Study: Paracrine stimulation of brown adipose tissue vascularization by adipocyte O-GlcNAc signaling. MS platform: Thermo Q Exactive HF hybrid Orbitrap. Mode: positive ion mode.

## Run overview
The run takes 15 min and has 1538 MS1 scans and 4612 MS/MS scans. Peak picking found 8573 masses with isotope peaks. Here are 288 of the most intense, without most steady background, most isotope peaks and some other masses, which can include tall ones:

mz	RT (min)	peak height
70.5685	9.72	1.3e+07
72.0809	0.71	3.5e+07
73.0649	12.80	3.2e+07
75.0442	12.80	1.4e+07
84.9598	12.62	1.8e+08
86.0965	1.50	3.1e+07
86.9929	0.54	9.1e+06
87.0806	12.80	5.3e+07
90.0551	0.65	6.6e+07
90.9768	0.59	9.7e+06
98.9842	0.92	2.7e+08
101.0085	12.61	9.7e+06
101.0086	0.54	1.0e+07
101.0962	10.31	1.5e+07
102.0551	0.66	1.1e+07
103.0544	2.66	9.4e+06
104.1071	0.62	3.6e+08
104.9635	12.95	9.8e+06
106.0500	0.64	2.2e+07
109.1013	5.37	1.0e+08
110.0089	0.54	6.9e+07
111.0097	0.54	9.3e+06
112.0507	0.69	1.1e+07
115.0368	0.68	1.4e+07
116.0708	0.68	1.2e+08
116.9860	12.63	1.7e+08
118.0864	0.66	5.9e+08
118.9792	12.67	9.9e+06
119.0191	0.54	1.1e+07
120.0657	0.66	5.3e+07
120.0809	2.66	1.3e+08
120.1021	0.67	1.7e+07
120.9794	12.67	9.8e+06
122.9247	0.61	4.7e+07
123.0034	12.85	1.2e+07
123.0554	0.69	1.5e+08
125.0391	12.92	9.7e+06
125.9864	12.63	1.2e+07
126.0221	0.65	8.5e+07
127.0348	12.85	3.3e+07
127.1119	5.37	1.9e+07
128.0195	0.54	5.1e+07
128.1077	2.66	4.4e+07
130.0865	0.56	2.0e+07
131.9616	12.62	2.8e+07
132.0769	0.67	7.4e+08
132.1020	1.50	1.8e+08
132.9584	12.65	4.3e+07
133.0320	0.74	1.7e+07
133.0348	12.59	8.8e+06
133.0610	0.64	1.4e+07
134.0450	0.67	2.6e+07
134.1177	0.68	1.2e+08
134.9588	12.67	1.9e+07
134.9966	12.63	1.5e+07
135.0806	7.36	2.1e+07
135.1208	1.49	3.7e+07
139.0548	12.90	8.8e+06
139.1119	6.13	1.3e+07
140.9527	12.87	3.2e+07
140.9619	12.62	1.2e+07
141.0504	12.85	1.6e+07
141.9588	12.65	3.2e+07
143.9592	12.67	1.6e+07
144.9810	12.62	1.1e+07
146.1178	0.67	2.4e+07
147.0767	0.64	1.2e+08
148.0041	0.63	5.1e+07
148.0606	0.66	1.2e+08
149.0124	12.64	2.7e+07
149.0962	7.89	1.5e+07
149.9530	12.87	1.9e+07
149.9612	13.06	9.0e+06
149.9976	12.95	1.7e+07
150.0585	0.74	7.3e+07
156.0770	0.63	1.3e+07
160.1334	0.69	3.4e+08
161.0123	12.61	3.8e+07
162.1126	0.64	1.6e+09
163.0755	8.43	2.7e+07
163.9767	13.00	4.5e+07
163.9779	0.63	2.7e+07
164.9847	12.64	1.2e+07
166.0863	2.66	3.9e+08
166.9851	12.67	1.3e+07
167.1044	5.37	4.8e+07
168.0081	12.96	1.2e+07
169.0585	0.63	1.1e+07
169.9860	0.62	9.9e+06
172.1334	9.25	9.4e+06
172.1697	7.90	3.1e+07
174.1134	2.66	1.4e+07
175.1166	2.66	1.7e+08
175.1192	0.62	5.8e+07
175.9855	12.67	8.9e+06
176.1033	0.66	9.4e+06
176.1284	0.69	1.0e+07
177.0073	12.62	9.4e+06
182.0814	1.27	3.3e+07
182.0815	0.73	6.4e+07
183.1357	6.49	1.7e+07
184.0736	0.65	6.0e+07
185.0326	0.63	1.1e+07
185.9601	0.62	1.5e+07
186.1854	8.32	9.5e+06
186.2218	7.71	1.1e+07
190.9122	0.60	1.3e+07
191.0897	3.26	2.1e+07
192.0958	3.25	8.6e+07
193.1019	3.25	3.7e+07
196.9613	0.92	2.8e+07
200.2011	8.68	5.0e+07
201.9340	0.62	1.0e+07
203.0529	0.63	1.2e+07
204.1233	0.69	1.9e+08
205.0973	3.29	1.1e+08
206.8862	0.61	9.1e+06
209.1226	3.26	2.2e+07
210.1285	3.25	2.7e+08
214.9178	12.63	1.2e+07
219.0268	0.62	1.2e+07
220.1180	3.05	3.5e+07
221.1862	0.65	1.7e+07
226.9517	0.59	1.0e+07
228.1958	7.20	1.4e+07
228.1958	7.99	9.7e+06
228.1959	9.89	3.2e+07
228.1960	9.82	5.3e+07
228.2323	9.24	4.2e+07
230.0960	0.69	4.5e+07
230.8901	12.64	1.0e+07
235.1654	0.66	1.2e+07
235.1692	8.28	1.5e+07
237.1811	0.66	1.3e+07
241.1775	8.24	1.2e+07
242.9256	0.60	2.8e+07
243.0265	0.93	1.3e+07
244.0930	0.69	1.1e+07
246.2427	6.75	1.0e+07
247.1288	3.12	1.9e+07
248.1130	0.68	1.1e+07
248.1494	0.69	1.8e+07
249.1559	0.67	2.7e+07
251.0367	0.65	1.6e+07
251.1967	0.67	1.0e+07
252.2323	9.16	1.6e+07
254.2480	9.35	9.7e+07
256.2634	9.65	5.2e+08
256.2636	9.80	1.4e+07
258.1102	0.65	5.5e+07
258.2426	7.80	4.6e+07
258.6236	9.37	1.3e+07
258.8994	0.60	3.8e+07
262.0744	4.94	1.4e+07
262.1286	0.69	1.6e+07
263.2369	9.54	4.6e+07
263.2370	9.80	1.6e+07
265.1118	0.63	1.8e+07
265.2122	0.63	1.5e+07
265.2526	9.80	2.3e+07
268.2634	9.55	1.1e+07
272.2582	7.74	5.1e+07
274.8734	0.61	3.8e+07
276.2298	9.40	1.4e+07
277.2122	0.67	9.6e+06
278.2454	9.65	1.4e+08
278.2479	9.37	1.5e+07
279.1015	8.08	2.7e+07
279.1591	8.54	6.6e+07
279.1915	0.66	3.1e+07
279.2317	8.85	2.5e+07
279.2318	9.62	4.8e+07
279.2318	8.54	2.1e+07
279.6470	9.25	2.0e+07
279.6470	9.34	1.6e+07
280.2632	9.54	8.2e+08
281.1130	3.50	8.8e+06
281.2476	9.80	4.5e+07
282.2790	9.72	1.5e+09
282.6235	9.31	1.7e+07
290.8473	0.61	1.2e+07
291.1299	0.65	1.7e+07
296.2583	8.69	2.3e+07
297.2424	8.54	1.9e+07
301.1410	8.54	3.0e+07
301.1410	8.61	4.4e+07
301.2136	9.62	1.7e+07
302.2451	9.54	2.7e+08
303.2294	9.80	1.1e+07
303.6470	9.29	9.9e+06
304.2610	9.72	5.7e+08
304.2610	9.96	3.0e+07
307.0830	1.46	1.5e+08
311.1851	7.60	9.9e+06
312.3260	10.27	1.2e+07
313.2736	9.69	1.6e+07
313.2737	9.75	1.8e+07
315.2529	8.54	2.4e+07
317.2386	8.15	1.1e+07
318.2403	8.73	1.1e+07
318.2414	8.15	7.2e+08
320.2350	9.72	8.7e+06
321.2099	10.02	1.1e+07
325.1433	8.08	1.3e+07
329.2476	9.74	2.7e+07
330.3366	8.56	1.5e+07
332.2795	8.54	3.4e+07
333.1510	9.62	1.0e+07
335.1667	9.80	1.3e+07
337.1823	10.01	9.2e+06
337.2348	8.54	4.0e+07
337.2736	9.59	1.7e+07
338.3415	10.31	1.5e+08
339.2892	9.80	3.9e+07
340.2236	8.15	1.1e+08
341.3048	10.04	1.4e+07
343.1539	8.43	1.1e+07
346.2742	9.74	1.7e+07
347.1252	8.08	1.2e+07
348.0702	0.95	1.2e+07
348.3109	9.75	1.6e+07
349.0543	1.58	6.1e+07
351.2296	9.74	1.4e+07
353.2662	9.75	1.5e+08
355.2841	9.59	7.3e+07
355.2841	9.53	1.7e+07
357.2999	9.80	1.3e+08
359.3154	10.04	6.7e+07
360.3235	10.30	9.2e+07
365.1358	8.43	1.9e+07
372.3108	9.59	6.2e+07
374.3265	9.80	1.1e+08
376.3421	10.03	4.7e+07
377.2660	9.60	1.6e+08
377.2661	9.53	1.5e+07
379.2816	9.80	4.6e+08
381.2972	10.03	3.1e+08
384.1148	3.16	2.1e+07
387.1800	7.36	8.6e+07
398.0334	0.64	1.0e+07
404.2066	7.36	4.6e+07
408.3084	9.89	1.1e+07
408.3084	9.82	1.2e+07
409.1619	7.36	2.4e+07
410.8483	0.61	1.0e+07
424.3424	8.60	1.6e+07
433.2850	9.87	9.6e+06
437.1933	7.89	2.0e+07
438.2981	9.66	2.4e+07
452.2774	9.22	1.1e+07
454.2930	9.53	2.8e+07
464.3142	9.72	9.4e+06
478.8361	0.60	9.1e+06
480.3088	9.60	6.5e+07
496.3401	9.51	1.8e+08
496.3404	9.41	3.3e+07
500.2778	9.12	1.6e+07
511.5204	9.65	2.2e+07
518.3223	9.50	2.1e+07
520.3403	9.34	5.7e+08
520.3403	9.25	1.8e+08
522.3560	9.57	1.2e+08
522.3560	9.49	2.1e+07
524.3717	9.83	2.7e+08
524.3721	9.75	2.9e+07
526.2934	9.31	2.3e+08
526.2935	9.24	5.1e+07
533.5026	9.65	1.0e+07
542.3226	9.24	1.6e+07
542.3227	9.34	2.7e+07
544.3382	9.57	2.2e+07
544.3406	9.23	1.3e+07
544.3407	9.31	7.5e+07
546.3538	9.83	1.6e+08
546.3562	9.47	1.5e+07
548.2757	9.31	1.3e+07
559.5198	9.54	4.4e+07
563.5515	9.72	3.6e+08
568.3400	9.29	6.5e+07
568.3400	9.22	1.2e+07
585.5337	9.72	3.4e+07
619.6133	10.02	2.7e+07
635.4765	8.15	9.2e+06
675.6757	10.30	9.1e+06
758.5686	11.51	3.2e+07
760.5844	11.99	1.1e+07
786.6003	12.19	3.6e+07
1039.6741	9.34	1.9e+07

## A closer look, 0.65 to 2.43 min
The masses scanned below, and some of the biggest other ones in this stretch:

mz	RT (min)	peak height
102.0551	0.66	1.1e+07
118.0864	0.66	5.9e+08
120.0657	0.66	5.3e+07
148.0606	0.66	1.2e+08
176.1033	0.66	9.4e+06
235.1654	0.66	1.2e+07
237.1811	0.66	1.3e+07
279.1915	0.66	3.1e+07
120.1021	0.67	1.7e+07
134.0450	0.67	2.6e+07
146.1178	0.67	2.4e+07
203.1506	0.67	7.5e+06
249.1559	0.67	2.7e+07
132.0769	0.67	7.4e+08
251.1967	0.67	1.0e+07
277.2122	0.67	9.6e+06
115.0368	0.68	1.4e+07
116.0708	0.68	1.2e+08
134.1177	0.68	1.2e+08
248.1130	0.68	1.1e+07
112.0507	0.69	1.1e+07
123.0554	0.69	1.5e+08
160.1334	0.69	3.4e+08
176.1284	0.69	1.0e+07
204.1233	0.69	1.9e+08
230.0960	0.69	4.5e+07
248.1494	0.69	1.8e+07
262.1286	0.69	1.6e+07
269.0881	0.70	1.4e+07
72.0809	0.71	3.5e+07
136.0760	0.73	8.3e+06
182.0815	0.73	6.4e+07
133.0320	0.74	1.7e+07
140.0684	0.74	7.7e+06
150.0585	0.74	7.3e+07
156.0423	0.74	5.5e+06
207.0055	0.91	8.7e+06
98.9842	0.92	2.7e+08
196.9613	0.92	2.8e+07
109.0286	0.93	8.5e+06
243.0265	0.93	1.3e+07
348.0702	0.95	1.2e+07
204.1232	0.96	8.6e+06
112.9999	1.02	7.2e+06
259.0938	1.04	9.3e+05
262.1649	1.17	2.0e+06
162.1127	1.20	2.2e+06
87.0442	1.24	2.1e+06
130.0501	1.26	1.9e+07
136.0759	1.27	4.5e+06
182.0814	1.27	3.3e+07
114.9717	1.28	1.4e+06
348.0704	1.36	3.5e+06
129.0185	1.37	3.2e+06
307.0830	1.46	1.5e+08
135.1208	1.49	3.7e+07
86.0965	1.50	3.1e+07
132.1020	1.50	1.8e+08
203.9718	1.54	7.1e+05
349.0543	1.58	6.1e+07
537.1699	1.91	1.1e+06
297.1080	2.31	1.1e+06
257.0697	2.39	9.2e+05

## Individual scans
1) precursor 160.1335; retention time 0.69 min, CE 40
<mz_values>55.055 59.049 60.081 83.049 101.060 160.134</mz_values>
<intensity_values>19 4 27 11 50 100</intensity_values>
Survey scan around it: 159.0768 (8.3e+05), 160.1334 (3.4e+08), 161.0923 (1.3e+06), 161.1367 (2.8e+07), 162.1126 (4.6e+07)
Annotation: Composition C8H18NO2+; not identified further. Confidence 1.00.
Peak formulas, by exact mass:
- 160.134 C8H18NO2+ precursor
- 101.060 C5H9O2+
- 83.049 C5H7O+
- 60.081 C3H10N+
- 59.049 C3H7O+
- 55.055 C4H7+

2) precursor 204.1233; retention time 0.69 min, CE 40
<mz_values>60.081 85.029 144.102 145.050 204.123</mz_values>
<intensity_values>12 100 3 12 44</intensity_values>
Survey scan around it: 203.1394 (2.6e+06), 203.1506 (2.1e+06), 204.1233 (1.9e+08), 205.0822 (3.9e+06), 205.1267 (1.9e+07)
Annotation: Composition C9H18NO4+; not identified further. Confidence 1.00. Likely class: Carboxylic acids and derivatives.
Peak formulas, by exact mass:
- 204.123 C9H18NO4+ precursor
- 145.050 C6H9O4+
- 85.029 C4H5O2+
- 60.081 C3H10N+

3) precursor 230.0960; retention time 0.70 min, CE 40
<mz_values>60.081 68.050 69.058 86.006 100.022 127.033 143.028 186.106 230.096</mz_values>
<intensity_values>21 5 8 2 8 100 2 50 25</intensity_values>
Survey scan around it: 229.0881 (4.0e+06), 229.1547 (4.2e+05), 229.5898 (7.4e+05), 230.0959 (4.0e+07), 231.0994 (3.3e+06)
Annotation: C9H15N3O2S, seen as [M+H]+. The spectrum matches Ergothioneine, C[N+](C)(C)C(Cc1c[nH]c(=S)[nH]1)C(=O)[O-] (MSI level 2). Belongs to Carboxylic acids and derivatives.
Peak formulas, by exact mass:
- 230.096 C9H16N3O2S+ precursor
- 186.106 C8H16N3S+
- 143.028 C5H7N2OS+
- 127.033 C5H7N2S+
- 100.022 C4H6NS+
- 86.006 C3H4NS+
- 68.050 C4H6N+
- 60.081 C3H10N+ protonated trimethylamine

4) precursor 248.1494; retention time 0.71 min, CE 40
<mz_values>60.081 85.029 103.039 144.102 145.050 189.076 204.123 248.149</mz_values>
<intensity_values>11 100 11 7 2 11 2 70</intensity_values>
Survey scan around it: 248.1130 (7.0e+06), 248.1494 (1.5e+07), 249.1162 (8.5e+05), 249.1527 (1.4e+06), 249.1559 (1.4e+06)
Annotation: CAR 4:0;O, C11H21NO5, [M+H]+ (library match). Belongs to acylcarnitine.
Peak formulas, by exact mass:
- 248.149 C11H22NO5+ precursor
- 189.076 C8H13O5+
- 144.102 C7H14NO2+
- 103.039 C4H7O3+
- 85.029 C4H5O2+
- 60.081 C3H10N+

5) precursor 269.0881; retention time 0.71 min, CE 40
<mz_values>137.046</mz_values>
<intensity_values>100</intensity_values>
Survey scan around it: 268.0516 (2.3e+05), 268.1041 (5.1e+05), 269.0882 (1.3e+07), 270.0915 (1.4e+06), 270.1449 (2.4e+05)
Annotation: Composition C10H13N4O5+; not identified further. Confidence 1.00.
Possible structures for C10H12N4O5 [M+H]+ (probability):
- 32% Inosine, O=c1nc[nH]c2c1ncn2C1OC(CO)C(O)C1O
- 5% Allopurinol riboside, OCC1OC(n2ncc3c(O)ncnc32)C(O)C1O
- 63% other
Peak formulas, by exact mass:
- 137.046 C5H5N4O+

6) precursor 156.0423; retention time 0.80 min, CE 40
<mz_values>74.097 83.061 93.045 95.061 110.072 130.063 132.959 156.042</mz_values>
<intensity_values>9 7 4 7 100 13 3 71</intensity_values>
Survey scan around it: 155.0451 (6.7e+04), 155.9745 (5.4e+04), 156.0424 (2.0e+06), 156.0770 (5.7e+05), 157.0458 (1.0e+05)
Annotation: No annotation.

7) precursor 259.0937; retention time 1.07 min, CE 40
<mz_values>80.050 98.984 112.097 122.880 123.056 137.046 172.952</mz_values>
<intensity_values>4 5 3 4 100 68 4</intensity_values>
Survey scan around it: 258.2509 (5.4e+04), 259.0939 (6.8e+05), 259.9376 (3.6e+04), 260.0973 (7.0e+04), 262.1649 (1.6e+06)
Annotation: Unassigned.

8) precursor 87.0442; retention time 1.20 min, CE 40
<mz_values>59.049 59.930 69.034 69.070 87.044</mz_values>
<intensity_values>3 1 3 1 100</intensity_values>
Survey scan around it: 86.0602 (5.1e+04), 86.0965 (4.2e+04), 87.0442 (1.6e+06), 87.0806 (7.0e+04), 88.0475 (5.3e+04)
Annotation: Ion C4H7O2+, likely [M+H]+ of C4H6O2; structure open. Confidence 0.97.
Possible structures for C4H6O2 [M+H]+ (probability):
- 32% gamma-Butyrolactone, O=C1CCCO1
- 7% CC(=O)C(C)=O
- 6% Crotonic acid, CC=CC(=O)O
- 55% other
Peak formulas, by exact mass:
- 87.044 C4H7O2+ precursor
- 69.034 C4H5O+
- 59.049 C3H7O+

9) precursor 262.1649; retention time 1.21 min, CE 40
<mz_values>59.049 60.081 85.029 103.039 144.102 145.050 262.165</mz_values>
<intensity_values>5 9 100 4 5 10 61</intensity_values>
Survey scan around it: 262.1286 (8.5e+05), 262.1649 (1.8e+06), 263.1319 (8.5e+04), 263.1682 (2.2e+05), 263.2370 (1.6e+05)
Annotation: CAR 5:0;O, C12H23NO5, [M+H]+; acylcarnitine by its class-specific fragments.
Peak formulas, by exact mass:
- 262.165 C12H24NO5+ precursor
- 145.050 C6H9O4+
- 144.102 C7H14NO2+
- 85.029 C4H5O2+
- 60.081 C3H10N+
- 59.049 C3H7O+

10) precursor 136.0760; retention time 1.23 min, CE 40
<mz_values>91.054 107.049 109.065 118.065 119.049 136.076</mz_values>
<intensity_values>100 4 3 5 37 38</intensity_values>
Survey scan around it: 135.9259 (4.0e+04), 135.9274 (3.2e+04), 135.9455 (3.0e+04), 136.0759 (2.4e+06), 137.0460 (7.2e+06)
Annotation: Composition C8H10NO+; not identified further. Confidence 1.00. Likely class: Phenols. May be an in-source fragment.
Peak formulas, by exact mass:
- 136.076 C8H10NO+ precursor
- 119.049 C8H7O+
- 118.065 C8H8N+
- 107.049 C7H7O+
- 91.054 C7H7+

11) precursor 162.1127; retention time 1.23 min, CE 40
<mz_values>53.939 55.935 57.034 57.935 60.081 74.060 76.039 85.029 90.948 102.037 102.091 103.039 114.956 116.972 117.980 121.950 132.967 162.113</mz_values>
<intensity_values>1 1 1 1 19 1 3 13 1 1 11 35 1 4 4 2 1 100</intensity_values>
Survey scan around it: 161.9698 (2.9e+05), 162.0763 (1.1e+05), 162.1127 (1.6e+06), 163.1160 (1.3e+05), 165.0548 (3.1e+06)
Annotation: Composition C7H16NO3+; not identified further. Confidence 1.00. Likely class: Organonitrogen compounds.
Peak formulas, by exact mass:
- 162.113 C7H16NO3+ precursor
- 103.039 C4H7O3+
- 102.091 C5H12NO+
- 85.029 C4H5O2+
- 76.039 C2H6NO2+
- 60.081 C3H10N+

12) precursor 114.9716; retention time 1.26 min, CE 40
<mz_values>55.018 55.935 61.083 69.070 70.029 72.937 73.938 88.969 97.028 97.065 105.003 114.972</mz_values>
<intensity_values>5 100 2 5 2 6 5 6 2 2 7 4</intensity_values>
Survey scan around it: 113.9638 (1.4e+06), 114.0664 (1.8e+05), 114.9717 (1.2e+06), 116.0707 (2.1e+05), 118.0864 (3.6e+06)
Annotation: Reads as inorganic or metal-containing ion. Confidence 0.80.

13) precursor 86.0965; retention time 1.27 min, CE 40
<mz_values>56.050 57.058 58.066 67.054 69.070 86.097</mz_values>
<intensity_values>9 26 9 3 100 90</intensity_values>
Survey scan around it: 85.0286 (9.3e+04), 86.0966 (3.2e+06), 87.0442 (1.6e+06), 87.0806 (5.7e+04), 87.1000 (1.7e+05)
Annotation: Composition C5H12N+; not identified further. May be an in-source fragment. Confidence 1.00.
Peak formulas, by exact mass:
- 86.097 C5H12N+ precursor
- 69.070 C5H9+
- 58.066 C3H8N+
- 56.050 C3H6N+

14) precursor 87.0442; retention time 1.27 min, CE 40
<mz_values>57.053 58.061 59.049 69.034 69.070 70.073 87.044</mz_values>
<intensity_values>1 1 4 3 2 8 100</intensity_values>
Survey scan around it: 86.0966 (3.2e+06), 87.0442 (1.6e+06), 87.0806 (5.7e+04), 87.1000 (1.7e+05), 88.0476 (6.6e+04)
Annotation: Ion C4H7O2+, likely [M+H]+ of C4H6O2; structure open.

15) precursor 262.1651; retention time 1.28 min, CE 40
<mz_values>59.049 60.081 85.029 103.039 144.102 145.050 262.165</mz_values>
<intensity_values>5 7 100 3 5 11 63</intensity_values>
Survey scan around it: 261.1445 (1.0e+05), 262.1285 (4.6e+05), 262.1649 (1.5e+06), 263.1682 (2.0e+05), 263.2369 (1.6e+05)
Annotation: Fragments are those of a acylcarnitine. Mass fits CAR 5:0;O, C12H23NO5, as [M+H]+.
Peak formulas, by exact mass:
- 262.165 C12H24NO5+ precursor
- 145.050 C6H9O4+
- 144.102 C7H14NO2+
- 85.029 C4H5O2+
- 60.081 C3H10N+
- 59.049 C3H7O+

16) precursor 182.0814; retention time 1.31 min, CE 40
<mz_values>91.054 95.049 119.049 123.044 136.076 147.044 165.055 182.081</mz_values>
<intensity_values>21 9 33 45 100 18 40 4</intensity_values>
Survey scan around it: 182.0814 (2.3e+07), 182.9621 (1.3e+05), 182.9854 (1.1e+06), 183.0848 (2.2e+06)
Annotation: Composition C9H12NO3+; not identified further. Confidence 1.00. Likely class: Carboxylic acids and derivatives.
Peak formulas, by exact mass:
- 182.081 C9H12NO3+ precursor
- 165.055 C9H9O3+
- 147.044 C9H7O2+
- 136.076 C8H10NO+
- 123.044 C7H7O2+
- 119.049 C8H7O+
- 95.049 C6H7O+
- 91.054 C7H7+

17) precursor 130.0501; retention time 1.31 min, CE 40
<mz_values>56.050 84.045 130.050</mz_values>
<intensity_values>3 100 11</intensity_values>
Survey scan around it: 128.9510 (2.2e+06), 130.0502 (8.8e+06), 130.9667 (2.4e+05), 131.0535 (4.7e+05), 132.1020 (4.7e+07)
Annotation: Composition C5H8NO3+; not identified further. May be an in-source fragment. Confidence 1.00.
Peak formulas, by exact mass:
- 130.050 C5H8NO3+ precursor
- 84.045 C4H6NO+

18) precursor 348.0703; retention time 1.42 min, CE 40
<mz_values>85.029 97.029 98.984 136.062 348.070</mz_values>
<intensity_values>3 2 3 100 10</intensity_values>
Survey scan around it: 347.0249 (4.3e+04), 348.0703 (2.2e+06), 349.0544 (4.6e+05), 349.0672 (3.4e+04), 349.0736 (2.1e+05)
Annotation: [M+H]+ of C10H14N5O7P: adenosine 5'-monophosphate, Nc1ncnc2c1ncn2C1OC(COP(=O)(O)O)C(O)C1O, or an isomer much like it. Confidence 0.93. Likely class: Purine nucleotides.
Possible structures for C10H14N5O7P [M+H]+ (probability):
- 39% adenosine 5'-monophosphate, Nc1ncnc2c1ncn2C1OC(COP(=O)(O)O)C(O)C1O
- 5% 2'-Adenylic acid, Nc1ncnc2c1ncn2C1OC(CO)C(O)C1OP(=O)(O)O
- 4% 3'-AMP, Nc1ncnc2c1ncn2C1OC(CO)C(OP(=O)(O)O)C1O
- 3% 7-(5-O-phosphono-ribofuranosyl)-7H-purin-2-amine, N=c1nc2ncn(C3OC(COP(=O)(O)O)C(O)C3O)c2c[nH]1
- 49% other
Peak formulas, by exact mass:
- 348.070 C10H15N5O7P+ precursor
- 136.062 C5H6N5+

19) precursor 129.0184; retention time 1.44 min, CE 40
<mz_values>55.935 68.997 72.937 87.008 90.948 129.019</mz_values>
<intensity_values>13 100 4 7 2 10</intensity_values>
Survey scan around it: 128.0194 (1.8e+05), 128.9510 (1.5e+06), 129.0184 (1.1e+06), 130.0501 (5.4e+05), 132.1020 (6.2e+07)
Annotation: Composition C5H5O4+; not identified further. This ion alone may not settle the call. Confidence 0.98.
Peak formulas, by exact mass:
- 129.019 C5H5O4+ precursor
- 87.008 C3H3O3+
- 68.997 C3HO2+

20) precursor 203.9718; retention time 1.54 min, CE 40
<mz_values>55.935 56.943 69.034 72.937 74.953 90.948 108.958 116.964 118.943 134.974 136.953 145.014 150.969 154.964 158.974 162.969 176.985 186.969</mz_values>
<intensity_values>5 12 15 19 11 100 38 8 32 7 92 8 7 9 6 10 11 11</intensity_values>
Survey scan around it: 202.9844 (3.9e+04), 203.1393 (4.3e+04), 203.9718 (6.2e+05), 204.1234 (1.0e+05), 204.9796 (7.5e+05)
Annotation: Reads as inorganic or metal-containing ion. Confidence 0.65.

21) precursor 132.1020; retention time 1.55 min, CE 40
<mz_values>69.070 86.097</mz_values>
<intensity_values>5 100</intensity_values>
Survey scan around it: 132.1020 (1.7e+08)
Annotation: Tentatively Isoleucine, CCC(C)C(N)C(=O)O or a related isomer (C6H13NO2, [M+H]+). Confidence 0.53. Likely class: Carboxylic acids and derivatives.
Peak formulas, by exact mass:
- 86.097 C5H12N+
- 69.070 C5H9+

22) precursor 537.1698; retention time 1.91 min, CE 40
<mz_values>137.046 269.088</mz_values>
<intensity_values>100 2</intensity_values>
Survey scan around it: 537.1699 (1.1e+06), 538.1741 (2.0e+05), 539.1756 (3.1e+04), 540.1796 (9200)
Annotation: Composition C20H25N8O10+; not identified further. Confidence 0.99. Likely class: Purine nucleosides.
Peak formulas, by exact mass:
- 137.046 C5H5N4O+

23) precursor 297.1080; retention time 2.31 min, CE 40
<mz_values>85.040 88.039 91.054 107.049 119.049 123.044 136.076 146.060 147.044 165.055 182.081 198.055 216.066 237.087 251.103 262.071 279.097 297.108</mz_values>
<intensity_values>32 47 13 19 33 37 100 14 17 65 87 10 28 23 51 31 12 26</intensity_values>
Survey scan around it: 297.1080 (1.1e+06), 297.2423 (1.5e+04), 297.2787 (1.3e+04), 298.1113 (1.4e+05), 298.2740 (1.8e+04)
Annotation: Likely Aspartyltyrosine, NC(CC(=O)O)C(=O)NC(Cc1ccc(O)cc1)C(=O)O or a close isomer (C13H16N2O6, [M+H]+). Confidence 0.73. Likely class: Carboxylic acids and derivatives.
Peak formulas, by exact mass:
- 297.108 C13H17N2O6+ precursor
- 279.097 C13H15N2O5+
- 262.071 C13H12NO5+
- 251.103 C12H15N2O4+
- 237.087 C11H13N2O4+
- 216.066 C12H10NO3+
- 198.055 C12H8NO2+
- 182.081 C9H12NO3+
- 165.055 C9H9O3+
- 147.044 C9H7O2+
- 146.060 C9H8NO+
- 136.076 C8H10NO+
- 123.044 C7H7O2+
- 119.049 C8H7O+
- 107.049 C7H7O+
- 91.054 C7H7+
- 88.039 C3H6NO2+
- 85.040 C3H5N2O+

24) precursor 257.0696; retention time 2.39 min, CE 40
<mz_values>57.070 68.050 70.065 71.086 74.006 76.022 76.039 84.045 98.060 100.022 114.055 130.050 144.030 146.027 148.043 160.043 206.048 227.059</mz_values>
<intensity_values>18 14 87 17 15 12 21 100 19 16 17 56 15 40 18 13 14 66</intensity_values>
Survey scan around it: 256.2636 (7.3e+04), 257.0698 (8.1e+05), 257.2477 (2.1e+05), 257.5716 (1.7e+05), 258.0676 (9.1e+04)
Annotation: Precursor loses CH2O to 227.059. Formula candidates: C9H13N4O3S+ 0.09.

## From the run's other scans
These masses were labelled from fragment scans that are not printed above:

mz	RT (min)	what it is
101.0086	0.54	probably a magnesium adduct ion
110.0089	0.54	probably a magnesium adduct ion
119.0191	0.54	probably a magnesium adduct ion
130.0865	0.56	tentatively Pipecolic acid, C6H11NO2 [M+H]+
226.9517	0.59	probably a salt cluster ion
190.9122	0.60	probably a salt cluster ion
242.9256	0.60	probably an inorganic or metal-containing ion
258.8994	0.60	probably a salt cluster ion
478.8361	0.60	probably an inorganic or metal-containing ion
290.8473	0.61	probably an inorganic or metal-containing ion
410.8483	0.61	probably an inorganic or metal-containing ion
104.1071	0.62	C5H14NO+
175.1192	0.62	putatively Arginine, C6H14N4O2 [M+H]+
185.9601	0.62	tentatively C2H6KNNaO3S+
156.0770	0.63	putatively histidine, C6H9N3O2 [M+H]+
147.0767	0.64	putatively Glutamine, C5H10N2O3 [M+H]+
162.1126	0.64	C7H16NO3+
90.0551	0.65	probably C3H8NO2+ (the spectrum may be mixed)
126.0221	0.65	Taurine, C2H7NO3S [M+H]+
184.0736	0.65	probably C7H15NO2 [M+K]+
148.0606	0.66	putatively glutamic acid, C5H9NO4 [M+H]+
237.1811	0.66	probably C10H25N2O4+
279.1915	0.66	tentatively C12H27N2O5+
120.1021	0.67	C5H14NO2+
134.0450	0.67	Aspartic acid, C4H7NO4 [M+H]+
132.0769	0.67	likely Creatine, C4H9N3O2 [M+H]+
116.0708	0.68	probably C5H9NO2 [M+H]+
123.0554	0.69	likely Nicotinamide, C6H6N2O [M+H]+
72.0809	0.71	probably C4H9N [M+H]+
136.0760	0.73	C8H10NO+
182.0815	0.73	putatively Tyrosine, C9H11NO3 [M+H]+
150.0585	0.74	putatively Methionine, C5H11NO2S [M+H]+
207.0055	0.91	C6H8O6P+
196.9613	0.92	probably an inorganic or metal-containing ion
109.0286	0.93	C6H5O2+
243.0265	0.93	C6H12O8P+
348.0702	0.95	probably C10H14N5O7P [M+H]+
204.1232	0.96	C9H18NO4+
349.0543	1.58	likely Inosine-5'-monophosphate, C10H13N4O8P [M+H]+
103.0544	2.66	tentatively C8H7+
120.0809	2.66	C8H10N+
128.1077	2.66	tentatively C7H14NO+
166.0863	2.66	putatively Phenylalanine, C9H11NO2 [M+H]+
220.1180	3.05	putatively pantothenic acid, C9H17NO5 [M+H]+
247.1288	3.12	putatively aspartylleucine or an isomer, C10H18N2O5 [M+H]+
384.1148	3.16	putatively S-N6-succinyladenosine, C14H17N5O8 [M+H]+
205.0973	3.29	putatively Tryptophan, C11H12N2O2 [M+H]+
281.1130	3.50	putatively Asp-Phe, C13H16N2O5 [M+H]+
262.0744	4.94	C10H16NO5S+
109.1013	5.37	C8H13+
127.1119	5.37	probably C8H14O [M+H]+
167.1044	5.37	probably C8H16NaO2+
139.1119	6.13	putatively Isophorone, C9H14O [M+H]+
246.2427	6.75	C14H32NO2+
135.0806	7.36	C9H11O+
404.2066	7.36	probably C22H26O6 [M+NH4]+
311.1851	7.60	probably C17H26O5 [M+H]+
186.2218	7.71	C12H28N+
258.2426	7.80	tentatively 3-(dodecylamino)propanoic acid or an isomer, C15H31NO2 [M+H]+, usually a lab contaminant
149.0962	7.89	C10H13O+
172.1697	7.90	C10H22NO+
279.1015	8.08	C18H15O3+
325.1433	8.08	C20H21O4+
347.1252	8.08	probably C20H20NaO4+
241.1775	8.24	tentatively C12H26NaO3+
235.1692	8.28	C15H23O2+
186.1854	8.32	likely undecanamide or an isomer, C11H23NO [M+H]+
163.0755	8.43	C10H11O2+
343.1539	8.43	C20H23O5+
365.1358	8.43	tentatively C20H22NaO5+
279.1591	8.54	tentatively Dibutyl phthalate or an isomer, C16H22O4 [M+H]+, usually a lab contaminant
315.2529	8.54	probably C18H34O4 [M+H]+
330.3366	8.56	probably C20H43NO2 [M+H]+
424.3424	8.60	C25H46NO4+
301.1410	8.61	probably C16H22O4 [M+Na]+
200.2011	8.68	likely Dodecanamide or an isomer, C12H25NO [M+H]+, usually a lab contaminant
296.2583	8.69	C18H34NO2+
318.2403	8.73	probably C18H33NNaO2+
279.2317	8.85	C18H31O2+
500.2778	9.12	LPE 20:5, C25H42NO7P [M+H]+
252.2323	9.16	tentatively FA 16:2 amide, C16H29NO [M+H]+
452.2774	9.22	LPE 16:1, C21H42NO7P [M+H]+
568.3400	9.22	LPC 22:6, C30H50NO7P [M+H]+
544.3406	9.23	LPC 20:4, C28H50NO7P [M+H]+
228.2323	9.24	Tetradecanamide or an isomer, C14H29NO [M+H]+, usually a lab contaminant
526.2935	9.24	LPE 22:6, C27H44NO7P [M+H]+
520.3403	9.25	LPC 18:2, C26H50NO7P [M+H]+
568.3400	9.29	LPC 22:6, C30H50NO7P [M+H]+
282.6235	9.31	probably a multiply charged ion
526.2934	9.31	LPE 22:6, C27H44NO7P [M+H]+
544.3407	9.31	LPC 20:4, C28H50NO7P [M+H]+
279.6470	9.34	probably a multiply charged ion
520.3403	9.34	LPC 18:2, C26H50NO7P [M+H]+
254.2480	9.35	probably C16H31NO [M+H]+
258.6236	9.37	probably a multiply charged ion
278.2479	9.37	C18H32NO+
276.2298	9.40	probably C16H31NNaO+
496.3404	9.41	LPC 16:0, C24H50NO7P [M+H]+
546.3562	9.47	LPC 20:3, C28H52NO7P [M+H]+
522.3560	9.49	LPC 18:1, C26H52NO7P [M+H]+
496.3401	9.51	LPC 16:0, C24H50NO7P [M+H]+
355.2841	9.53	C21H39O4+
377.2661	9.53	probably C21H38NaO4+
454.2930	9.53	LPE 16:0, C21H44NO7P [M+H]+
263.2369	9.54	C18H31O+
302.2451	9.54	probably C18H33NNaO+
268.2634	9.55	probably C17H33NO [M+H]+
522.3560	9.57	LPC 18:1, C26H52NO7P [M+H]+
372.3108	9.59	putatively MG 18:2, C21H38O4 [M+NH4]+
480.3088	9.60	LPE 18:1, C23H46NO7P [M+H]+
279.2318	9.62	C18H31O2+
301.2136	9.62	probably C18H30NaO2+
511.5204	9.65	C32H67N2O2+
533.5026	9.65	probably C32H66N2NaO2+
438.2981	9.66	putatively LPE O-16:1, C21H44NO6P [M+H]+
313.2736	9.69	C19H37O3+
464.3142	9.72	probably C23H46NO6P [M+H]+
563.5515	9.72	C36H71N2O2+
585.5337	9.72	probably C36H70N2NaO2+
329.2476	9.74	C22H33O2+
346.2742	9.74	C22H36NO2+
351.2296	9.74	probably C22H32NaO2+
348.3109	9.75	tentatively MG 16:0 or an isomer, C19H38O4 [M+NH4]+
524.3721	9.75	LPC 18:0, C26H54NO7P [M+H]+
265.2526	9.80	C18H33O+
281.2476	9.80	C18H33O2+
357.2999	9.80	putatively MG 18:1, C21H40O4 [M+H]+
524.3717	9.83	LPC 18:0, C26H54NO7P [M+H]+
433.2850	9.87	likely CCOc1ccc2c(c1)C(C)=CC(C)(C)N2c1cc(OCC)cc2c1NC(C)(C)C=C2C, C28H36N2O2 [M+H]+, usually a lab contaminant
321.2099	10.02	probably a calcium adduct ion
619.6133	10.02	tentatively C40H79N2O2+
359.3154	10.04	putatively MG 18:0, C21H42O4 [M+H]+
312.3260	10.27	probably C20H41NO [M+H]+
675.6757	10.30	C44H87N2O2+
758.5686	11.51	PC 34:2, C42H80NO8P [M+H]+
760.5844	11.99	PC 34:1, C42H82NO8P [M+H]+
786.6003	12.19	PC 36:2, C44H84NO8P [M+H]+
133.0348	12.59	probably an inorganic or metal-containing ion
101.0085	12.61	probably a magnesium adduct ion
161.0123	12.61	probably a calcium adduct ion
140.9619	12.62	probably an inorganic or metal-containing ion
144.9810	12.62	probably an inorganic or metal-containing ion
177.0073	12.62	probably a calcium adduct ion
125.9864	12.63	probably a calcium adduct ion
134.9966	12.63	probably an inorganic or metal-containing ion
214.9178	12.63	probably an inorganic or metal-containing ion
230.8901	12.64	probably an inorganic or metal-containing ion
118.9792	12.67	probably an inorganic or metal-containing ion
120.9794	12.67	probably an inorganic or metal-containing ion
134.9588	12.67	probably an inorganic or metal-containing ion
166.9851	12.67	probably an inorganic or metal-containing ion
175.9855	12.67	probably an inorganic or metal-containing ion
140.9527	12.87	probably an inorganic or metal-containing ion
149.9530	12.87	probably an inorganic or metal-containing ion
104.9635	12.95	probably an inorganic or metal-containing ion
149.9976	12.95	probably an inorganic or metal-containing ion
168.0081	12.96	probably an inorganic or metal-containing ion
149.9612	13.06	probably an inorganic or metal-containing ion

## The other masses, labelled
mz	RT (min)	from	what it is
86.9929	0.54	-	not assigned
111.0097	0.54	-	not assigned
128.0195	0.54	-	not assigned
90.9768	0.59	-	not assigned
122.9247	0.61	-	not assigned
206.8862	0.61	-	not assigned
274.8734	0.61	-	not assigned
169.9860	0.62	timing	probably [M+2Na-H]+ of the molecule that gives 126.0221 (Taurine)
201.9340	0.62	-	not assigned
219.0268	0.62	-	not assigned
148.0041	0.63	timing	probably [M+Na]+ of the molecule that gives 126.0221 (Taurine)
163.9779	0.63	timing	probably [M+K]+ of the molecule that gives 126.0221 (Taurine)
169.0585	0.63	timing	probably [M+Na]+ of the molecule that gives 147.0767 (putatively Glutamine)
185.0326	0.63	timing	probably [M+K]+ of the molecule that gives 147.0767 (putatively Glutamine)
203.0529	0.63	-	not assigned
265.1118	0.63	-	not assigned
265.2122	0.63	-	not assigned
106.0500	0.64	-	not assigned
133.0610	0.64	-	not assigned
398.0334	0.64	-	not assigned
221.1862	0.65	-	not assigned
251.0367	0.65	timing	probably [2M+H]+ of the molecule that gives 126.0221 (Taurine)
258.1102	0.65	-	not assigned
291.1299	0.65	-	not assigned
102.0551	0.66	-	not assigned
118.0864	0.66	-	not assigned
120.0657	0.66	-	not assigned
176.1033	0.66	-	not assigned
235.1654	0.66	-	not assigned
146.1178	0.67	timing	probably [M+H]+ of the molecule that gives 184.0736 (C7H15NO2)
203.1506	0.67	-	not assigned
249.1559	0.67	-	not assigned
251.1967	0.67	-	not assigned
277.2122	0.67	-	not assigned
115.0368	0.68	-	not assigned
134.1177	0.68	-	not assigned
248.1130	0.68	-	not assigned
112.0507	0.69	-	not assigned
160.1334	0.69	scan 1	C8H18NO2+
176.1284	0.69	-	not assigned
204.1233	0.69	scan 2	C9H18NO4+
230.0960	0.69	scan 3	putatively Ergothioneine, C9H15N3O2S [M+H]+
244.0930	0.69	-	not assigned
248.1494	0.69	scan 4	putatively CAR 4:0;O, C11H21NO5 [M+H]+
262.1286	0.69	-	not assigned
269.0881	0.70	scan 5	C10H13N4O5+
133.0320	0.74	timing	probably [M+H-NH3]+ of the molecule that gives 150.0585 (putatively Methionine)
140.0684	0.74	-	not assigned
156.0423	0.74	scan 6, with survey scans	probably an isotope peak of 153.0409
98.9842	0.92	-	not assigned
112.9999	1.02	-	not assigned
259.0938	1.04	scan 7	not assigned
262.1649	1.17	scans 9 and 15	CAR 5:0;O, C12H23NO5 [M+H]+
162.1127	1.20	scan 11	C7H16NO3+
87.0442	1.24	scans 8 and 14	probably C4H6O2 [M+H]+
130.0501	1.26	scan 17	C5H8NO3+
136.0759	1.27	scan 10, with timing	C8H10NO+, probably an in-source fragment of the molecule that gives 182.0814 (C9H12NO3+)
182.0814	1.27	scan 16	C9H12NO3+
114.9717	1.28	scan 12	probably an inorganic or metal-containing ion
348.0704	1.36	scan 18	adenosine 5'-monophosphate or an isomer, C10H14N5O7P [M+H]+
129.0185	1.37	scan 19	probably C5H5O4+
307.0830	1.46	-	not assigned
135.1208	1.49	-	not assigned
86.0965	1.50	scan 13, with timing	C5H12N+, probably an in-source fragment of the molecule that gives 132.1020 (tentatively Isoleucine or an isomer)
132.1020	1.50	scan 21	tentatively Isoleucine or an isomer, C6H13NO2 [M+H]+
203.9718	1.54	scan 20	probably an inorganic or metal-containing ion
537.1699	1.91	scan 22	C20H25N8O10+
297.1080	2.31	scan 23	likely Aspartyltyrosine or an isomer, C13H16N2O6 [M+H]+
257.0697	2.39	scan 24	not assigned
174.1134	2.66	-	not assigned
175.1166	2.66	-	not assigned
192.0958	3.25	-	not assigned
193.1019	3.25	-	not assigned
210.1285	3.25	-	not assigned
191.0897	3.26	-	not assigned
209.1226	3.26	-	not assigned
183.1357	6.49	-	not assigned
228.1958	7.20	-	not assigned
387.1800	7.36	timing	probably [M+H]+ of the molecule that gives 404.2066 (C22H26O6)
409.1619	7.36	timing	probably [M+Na]+ of the molecule that gives 404.2066 (C22H26O6)
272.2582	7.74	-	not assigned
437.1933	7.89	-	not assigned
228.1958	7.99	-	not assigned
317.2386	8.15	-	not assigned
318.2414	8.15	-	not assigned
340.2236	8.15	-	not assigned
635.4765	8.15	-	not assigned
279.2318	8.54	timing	probably [M+H-2H2O]+ of the molecule that gives 315.2529 (C18H34O4)
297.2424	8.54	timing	probably [M+H-H2O]+ of the molecule that gives 315.2529 (C18H34O4)
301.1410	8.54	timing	probably [M+Na]+ of the molecule that gives 279.1591 (tentatively Dibutyl phthalate or an isomer), usually a lab contaminant
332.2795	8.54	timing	probably [M+NH4]+ of the molecule that gives 315.2529 (C18H34O4)
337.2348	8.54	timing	probably [M+Na]+ of the molecule that gives 315.2529 (C18H34O4)
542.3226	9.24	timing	probably [M+Na]+ of the molecule that gives 520.3403 (LPC 18:2)
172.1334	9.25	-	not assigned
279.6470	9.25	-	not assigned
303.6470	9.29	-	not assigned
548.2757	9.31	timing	probably [M+Na]+ of the molecule that gives 526.2934 (LPE 22:6)
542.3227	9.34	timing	probably [M+Na]+ of the molecule that gives 520.3403 (LPC 18:2)
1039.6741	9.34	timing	probably [2M+H]+ of the molecule that gives 520.3403 (LPC 18:2)
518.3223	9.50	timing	probably [M+Na]+ of the molecule that gives 496.3401 (LPC 16:0)
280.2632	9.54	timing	probably [M+H]+ of the molecule that gives 302.2451 (C18H33NO)
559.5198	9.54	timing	probably [2M+H]+ of the molecule that gives 302.2451 (C18H33NO)
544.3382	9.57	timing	probably [M+Na]+ of the molecule that gives 522.3560 (LPC 18:1)
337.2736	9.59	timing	probably [M+H-H2O]+ of the molecule that gives 372.3108 (putatively MG 18:2)
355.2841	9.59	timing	probably [M+H]+ of the molecule that gives 372.3108 (putatively MG 18:2)
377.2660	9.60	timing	probably [M+Na]+ of the molecule that gives 372.3108 (putatively MG 18:2)
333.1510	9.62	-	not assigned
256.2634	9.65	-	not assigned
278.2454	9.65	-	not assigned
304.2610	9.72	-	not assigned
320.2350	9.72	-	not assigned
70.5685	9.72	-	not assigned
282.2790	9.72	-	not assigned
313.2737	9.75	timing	probably [M+H-H2O]+ of the molecule that gives 348.3109 (tentatively MG 16:0 or an isomer)
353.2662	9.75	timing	probably [M+Na]+ of the molecule that gives 348.3109 (tentatively MG 16:0 or an isomer)
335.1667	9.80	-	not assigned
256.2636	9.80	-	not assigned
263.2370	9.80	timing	probably [M+H-H2O]+ of the molecule that gives 281.2476 (C18H32O2)
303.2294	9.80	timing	probably [M+Na]+ of the molecule that gives 281.2476 (C18H32O2)
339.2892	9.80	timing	probably [M+H-H2O]+ of the molecule that gives 357.2999 (putatively MG 18:1)
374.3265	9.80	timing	probably [M+NH4]+ of the molecule that gives 357.2999 (putatively MG 18:1)
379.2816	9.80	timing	probably [M+Na]+ of the molecule that gives 357.2999 (putatively MG 18:1)
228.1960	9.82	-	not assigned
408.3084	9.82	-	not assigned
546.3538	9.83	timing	probably [M+Na]+ of the molecule that gives 524.3717 (LPC 18:0)
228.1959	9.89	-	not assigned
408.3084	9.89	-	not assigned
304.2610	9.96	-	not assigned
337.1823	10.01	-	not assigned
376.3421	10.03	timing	probably [M+NH4]+ of the molecule that gives 359.3154 (putatively MG 18:0)
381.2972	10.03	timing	probably [M+Na]+ of the molecule that gives 359.3154 (putatively MG 18:0)
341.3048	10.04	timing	probably [M+H-H2O]+ of the molecule that gives 359.3154 (putatively MG 18:0)
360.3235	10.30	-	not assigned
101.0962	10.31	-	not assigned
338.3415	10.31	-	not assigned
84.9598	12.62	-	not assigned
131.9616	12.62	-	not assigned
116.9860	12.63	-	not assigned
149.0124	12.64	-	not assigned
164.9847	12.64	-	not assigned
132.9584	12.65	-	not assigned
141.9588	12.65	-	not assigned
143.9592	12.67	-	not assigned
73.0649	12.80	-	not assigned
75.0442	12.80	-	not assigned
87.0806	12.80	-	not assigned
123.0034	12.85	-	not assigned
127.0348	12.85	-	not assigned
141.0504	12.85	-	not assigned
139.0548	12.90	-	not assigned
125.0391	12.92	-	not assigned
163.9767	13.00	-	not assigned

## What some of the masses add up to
- At 0.64 min, 3 masses probably come from one molecule, putatively Glutamine (C5H10N2O3): 147.0767 [M+H]+, 169.0585 [M+Na]+ and 185.0326 [M+K]+.
- At 0.65 min, 5 masses probably come from one molecule, Taurine (C2H7NO3S): 126.0221 [M+H]+, 148.0041 [M+Na]+, 163.9779 [M+K]+, 169.9860 [M+2Na-H]+ and 251.0367 [2M+H]+.
- At 0.65 min, 2 masses probably come from one molecule, C7H15NO2: 184.0736 [M+K]+ and 146.1178 [M+H]+.
- At 0.74 min, 2 masses probably come from one molecule, putatively Methionine (C5H11NO2S): 150.0585 [M+H]+ and 133.0320 [M+H-NH3]+.
- At 1.50 min, 2 masses probably come from one molecule, tentatively Isoleucine or an isomer (C6H13NO2): 132.1020 [M+H]+ and 86.0965 fragment.
- At 7.36 min, 3 masses probably come from one molecule, C22H26O6: 404.2066 [M+NH4]+, 387.1800 [M+H]+ and 409.1619 [M+Na]+.
- At 8.54 min, 2 masses probably come from one molecule, tentatively Dibutyl phthalate or an isomer (C16H22O4), usually a lab contaminant: 279.1591 [M+H]+ and 301.1410 [M+Na]+.
- At 8.54 min, 5 masses probably come from one molecule, C18H34O4: 315.2529 [M+H]+, 337.2348 [M+Na]+, 332.2795 [M+NH4]+, 297.2424 [M+H-H2O]+ and 279.2318 [M+H-2H2O]+.
- At 9.25 min, 2 masses probably come from one molecule, LPC 18:2 (C26H50NO7P): 520.3403 [M+H]+ and 542.3226 [M+Na]+.
- At 9.31 min, 2 masses probably come from one molecule, LPE 22:6 (C27H44NO7P): 526.2934 [M+H]+ and 548.2757 [M+Na]+.
- At 9.34 min, 3 masses probably come from one molecule, LPC 18:2 (C26H50NO7P): 520.3403 [M+H]+, 542.3227 [M+Na]+ and 1039.6741 [2M+H]+.
- At 9.51 min, 2 masses probably come from one molecule, LPC 16:0 (C24H50NO7P): 496.3401 [M+H]+ and 518.3223 [M+Na]+.
- At 9.54 min, 3 masses probably come from one molecule, C18H33NO: 302.2451 [M+Na]+, 280.2632 [M+H]+ and 559.5198 [2M+H]+.
- At 9.57 min, 2 masses probably come from one molecule, LPC 18:1 (C26H52NO7P): 522.3560 [M+H]+ and 544.3382 [M+Na]+.
- At 9.59 min, 4 masses probably come from one molecule, putatively MG 18:2 (C21H38O4): 372.3108 [M+NH4]+, 355.2841 [M+H]+, 377.2660 [M+Na]+ and 337.2736 [M+H-H2O]+.
- At 9.75 min, 3 masses probably come from one molecule, tentatively MG 16:0 or an isomer (C19H38O4): 348.3109 [M+NH4]+, 353.2662 [M+Na]+ and 313.2737 [M+H-H2O]+.
- At 9.80 min, 4 masses probably come from one molecule, putatively MG 18:1 (C21H40O4): 357.2999 [M+H]+, 379.2816 [M+Na]+, 374.3265 [M+NH4]+ and 339.2892 [M+H-H2O]+.
- At 9.80 min, 3 masses probably come from one molecule, C18H32O2: 281.2476 [M+H]+, 303.2294 [M+Na]+ and 263.2370 [M+H-H2O]+.
- At 9.83 min, 2 masses probably come from one molecule, LPC 18:0 (C26H54NO7P): 524.3717 [M+H]+ and 546.3538 [M+Na]+.
- At 10.04 min, 4 masses probably come from one molecule, putatively MG 18:0 (C21H42O4): 359.3154 [M+H]+, 381.2972 [M+Na]+, 376.3421 [M+NH4]+ and 341.3048 [M+H-H2O]+.